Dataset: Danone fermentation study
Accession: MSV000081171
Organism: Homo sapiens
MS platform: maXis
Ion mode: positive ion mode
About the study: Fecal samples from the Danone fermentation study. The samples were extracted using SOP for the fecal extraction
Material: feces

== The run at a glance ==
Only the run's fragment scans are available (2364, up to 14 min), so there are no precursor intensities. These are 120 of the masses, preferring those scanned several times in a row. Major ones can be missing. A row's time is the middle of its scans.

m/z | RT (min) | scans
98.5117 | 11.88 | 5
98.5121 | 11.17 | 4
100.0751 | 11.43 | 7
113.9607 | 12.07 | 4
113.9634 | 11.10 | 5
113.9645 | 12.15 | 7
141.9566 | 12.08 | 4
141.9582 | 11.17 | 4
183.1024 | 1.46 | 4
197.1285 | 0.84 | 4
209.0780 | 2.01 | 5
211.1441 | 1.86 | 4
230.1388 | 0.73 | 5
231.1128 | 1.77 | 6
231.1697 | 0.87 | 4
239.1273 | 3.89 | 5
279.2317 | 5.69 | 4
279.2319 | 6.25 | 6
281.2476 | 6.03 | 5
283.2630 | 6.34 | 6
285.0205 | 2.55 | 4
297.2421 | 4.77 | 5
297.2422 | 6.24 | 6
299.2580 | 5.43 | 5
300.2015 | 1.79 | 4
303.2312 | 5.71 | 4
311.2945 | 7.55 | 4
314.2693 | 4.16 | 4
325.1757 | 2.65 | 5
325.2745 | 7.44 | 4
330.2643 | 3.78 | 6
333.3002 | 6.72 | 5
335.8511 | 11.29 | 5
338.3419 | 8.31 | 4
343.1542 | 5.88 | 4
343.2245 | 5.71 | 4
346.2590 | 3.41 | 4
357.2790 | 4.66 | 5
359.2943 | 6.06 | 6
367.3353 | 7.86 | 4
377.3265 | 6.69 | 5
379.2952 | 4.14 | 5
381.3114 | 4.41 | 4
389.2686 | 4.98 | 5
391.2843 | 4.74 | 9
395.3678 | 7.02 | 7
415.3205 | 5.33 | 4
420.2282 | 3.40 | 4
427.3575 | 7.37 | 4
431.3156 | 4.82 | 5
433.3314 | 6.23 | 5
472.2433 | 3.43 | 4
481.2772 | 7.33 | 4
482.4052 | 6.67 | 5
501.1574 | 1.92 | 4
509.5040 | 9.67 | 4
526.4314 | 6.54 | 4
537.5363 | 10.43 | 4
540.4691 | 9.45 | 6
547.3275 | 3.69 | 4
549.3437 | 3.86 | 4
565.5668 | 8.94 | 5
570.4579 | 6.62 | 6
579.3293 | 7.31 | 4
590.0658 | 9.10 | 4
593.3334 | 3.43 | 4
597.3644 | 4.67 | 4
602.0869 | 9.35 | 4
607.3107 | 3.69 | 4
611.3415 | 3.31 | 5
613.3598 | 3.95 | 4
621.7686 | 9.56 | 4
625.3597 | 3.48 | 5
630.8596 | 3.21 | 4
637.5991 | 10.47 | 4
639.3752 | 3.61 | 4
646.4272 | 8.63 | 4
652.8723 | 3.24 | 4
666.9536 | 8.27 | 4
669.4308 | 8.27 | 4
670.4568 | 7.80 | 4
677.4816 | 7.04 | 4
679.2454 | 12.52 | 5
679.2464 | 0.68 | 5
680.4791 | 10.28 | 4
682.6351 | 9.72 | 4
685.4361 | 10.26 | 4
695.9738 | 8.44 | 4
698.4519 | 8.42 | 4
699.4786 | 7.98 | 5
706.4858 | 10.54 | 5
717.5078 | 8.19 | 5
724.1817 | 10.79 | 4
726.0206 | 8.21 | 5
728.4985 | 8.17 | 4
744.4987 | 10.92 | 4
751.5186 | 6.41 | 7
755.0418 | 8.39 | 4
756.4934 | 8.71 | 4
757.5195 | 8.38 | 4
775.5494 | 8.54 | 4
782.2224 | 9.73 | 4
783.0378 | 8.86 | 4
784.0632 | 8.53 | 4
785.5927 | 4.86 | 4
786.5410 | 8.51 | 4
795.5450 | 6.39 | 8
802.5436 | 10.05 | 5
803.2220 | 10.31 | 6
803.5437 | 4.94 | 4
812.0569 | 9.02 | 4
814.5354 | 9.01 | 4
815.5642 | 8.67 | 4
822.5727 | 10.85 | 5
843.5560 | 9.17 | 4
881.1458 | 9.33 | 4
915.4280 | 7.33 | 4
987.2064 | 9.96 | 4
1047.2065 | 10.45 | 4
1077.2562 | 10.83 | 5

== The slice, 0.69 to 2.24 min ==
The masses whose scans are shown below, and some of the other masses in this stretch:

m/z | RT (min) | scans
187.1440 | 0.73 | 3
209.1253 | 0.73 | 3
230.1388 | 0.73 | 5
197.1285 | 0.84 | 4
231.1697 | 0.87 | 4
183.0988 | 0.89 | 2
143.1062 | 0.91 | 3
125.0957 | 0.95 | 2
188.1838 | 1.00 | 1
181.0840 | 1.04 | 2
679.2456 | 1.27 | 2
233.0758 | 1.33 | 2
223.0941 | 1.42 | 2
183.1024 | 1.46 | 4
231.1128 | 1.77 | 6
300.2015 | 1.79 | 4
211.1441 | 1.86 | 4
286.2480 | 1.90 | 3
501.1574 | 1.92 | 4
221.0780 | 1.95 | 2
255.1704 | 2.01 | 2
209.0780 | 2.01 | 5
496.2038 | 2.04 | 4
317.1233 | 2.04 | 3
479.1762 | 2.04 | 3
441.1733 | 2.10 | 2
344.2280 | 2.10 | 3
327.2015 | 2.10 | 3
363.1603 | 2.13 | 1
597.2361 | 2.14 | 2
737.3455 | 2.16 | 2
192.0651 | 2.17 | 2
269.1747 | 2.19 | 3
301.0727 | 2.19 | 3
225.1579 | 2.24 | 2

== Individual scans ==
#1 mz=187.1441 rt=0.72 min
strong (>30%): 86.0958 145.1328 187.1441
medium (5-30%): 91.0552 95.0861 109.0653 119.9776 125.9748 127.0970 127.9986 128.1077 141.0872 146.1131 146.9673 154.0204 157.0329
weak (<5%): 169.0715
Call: Ion C9H19N2O2+, likely [M+H]+ of C9H18N2O2; structure open.
Annotated peaks:
- 86.0958 C5H12N+ (loss of C4H7NO2)
- 95.0861 C7H11+ (loss of C2H8N2O2)
- 109.0653 C7H9O+
- 128.1077 C7H14NO+ (loss of C2H5NO)
- 145.1328 C7H17N2O+ (loss of C2H2O)
- 187.1441 precursor
Candidates for C9H18N2O2 [M+H]+, with the chance of each:
- N-(5-acetamidopentyl)acetamide, CC(=O)NCCCCCNC(C)=O, p=0.42
- N-(4-acetamidopentyl)acetamide, CC(=O)NCCCC(C)NC(C)=O, p=0.05
- none of these, p=0.53

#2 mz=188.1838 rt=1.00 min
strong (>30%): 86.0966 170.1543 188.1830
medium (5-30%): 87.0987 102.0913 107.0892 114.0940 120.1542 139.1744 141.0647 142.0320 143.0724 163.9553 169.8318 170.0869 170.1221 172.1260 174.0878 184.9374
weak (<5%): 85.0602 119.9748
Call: Ion C10H23N2O+, likely [M+H]+ of C10H22N2O; structure open. The selected precursor is its M+1 isotope peak.

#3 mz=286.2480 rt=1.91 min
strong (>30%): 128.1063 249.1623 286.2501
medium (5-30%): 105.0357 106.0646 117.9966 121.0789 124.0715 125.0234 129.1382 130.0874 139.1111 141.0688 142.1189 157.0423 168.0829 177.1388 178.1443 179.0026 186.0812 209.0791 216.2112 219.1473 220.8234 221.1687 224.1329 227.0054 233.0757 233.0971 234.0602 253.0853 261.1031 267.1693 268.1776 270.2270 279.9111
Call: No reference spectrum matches. Formula: undetermined. Low-mass fragments fit 139.1111 C9H15O+, 129.1382 C7H17N2+, 128.1063 C7H14NO+.

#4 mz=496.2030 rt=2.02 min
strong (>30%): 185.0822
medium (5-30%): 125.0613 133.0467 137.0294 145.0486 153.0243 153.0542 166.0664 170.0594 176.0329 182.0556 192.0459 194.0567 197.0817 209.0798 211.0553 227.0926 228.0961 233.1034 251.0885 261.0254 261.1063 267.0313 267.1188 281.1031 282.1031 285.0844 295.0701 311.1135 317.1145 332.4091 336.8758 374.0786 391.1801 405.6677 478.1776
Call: Composition C20H34NO13+; not identified further.
Annotated peaks:
- 145.0486 C6H9O4+
- 153.0542 C8H9O3+
- 170.0594 C11H8NO+
- 176.0329 C9H6NO3+
- 185.0822 C12H11NO+•
- 194.0567 C10H10O4+•
- 209.0798 C11H13O4+
- 227.0926 C14H13NO2+•
- 391.1801 C14H31O12+ (loss of C6H3NO)

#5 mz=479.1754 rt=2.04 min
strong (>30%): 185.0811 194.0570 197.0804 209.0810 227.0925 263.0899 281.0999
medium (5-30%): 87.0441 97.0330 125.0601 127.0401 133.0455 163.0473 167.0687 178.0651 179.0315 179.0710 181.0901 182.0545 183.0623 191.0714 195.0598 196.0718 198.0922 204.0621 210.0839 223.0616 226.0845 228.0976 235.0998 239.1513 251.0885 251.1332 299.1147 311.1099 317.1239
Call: Likely Kelampayoside A, COc1cc(OC2OC(COC3OCC(O)(CO)C3O)C(O)C(O)C2O)cc(OC)c1OC or a close isomer (C20H30O13, [M+H]+).

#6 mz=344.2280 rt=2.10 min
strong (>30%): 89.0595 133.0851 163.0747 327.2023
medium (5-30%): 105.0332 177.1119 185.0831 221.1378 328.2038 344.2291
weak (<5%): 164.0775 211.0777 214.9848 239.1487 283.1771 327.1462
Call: Composition C14H34NO8+; not identified further.
Annotated peaks:
- 89.0595 C4H9O2+
- 105.0332 C7H5O+
- 133.0851 C6H13O3+
- 163.0747 C10H11O2+
- 177.1119 C8H17O4+
- 239.1487 C10H23O6+ (loss of C4H11NO2)
- 344.2291 precursor

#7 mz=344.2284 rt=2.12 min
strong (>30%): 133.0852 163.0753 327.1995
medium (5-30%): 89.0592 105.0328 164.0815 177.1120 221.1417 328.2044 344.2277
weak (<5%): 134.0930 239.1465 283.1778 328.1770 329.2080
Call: Composition C14H34NO8+; not identified further. Likely class: Organooxygen compounds.
Annotated peaks:
- 89.0592 C4H9O2+
- 105.0328 C7H5O+
- 133.0852 C6H13O3+
- 163.0753 C10H11O2+
- 177.1120 C8H17O4+
- 344.2277 precursor

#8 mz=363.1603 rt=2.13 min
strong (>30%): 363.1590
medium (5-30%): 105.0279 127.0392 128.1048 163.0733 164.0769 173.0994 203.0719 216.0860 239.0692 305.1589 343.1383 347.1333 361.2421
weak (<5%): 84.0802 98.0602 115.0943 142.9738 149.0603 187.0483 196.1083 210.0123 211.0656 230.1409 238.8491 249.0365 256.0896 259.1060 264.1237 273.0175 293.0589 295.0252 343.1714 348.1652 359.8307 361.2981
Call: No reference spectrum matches. Formula: undetermined. Low-mass fragments fit 127.0392 C6H7O3+, 98.0602 C5H8NO+, 84.0802 C5H10N+.

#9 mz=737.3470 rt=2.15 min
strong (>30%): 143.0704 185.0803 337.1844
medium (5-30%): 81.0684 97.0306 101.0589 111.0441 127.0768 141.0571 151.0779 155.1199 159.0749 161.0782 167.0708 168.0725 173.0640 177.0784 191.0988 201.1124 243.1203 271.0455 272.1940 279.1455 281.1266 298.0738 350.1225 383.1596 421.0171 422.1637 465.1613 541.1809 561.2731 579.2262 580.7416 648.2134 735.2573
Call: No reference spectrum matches. Formula: undetermined. Low-mass fragments fit 143.0704 C7H11O3+, 111.0441 C6H7O2+.

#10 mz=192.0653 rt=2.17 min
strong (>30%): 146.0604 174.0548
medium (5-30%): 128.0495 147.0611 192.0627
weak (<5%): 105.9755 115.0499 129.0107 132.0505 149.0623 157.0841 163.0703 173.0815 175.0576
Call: Tentatively (2-oxo-2,3-dihydro-1H-indol-3-yl)acetic acid, O=C(O)CC1C(O)=Nc2ccccc21 (C10H9NO3, [M+H]+). A better scan would help confirm this.
Annotated peaks:
- 128.0495 C9H6N+ (loss of CH2O2 + H2O)
- 146.0604 C9H8NO+ (loss of CH2O2)
- 174.0548 C10H8NO2+ (loss of H2O)
Candidates for C10H9NO3 [M+H]+, with the chance of each:
- (2-oxo-2,3-dihydro-1H-indol-3-yl)acetic acid, O=C(O)CC1C(O)=Nc2ccccc21, p=0.57
- 5-hydroxyindole-3-acetic acid, O=C(O)Cc1c[nH]c2ccc(O)cc12, p=0.04
- none of these, p=0.39

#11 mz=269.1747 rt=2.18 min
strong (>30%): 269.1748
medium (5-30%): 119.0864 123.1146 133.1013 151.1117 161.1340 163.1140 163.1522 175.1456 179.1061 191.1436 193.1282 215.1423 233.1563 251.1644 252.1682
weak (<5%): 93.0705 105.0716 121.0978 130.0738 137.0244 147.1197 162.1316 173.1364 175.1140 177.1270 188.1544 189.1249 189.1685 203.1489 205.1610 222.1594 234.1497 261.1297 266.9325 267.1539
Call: Composition C15H25O4+; not identified further.

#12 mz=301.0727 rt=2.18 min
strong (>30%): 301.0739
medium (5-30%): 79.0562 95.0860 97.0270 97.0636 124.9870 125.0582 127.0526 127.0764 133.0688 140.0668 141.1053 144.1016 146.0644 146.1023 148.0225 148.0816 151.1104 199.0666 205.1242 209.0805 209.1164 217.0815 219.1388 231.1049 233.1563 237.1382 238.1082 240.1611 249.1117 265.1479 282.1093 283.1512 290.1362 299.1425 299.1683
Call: Best ion formula, uncertain: C16H14ClN2O2+. A better scan would help confirm this.

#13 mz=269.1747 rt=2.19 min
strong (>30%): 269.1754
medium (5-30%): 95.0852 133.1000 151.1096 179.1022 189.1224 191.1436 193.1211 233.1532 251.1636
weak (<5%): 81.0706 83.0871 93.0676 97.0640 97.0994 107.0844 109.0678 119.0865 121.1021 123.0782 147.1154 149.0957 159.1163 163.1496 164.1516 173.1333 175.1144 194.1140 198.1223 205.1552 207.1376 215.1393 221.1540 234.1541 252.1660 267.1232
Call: Composition C15H25O4+; not identified further. A better scan would help confirm this.

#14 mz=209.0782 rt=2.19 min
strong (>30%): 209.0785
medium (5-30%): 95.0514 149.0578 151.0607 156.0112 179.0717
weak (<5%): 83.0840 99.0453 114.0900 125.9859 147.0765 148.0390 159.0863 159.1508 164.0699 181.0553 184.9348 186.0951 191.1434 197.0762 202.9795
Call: Best ion formula, uncertain: C9H14NaO4+. A better scan would help confirm this.

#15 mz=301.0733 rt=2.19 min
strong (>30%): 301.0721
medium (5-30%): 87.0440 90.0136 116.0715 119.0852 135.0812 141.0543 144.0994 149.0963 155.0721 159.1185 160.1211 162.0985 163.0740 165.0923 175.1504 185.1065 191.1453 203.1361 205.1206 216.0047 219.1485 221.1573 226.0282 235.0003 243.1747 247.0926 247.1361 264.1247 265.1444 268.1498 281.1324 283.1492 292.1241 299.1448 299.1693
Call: Best ion formula, uncertain: C16H14ClN2O2+. A better scan would help confirm this.

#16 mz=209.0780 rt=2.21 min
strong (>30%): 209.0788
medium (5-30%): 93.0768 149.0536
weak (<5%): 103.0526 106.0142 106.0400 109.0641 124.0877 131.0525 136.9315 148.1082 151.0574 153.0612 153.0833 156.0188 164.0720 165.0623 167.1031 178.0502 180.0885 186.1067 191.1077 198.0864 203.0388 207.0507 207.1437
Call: Best ion formula, uncertain: C9H14NaO4+. A better scan would help confirm this.

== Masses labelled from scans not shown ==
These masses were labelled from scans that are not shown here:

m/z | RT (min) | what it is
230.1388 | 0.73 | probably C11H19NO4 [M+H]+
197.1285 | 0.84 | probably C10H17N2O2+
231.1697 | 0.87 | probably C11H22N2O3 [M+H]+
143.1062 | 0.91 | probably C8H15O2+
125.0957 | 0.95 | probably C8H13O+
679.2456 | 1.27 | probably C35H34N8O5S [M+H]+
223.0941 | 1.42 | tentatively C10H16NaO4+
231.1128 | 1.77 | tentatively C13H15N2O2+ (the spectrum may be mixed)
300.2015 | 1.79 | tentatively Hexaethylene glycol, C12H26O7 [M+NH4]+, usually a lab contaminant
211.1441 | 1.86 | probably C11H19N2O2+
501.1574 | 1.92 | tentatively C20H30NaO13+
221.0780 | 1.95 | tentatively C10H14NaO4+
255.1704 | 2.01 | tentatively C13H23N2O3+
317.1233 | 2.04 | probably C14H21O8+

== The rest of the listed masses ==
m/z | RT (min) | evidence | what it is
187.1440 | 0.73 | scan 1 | probably C9H18N2O2 [M+H]+
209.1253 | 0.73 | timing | probably [M+Na]+ of the molecule that gives 187.1440 (C9H18N2O2)
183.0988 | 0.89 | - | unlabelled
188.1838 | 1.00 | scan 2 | perhaps an isotope peak of C10H23N2O+
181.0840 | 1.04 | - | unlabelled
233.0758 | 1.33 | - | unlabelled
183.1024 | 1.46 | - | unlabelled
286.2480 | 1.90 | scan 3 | unlabelled
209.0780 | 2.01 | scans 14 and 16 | tentatively C9H14NaO4+
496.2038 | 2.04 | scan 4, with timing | probably [M+NH4]+ of the molecule that gives 479.1762 (likely Kelampayoside A or an isomer)
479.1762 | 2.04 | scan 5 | likely Kelampayoside A or an isomer, C20H30O13 [M+H]+
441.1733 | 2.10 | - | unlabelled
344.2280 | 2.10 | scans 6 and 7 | C14H34NO8+
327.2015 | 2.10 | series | likely a PEG-type polymer or detergent, one of a series with steps of C2H4O
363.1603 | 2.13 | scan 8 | unlabelled
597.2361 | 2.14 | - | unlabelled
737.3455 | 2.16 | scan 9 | unlabelled
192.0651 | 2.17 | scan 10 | tentatively (2-oxo-2,3-dihydro-1H-indol-3-yl)acetic acid, C10H9NO3 [M+H]+
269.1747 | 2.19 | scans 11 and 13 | probably C15H25O4+
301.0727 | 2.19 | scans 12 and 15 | tentatively C16H14ClN2O2+
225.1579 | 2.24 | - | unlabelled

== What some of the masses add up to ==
- At 0.73 min, 2 masses probably come from one molecule, C9H18N2O2: 187.1440 [M+H]+ and 209.1253 [M+Na]+.
- At 2.04 min, 2 masses probably come from one molecule, likely Kelampayoside A or an isomer (C20H30O13): 479.1762 [M+H]+ and 496.2038 [M+NH4]+.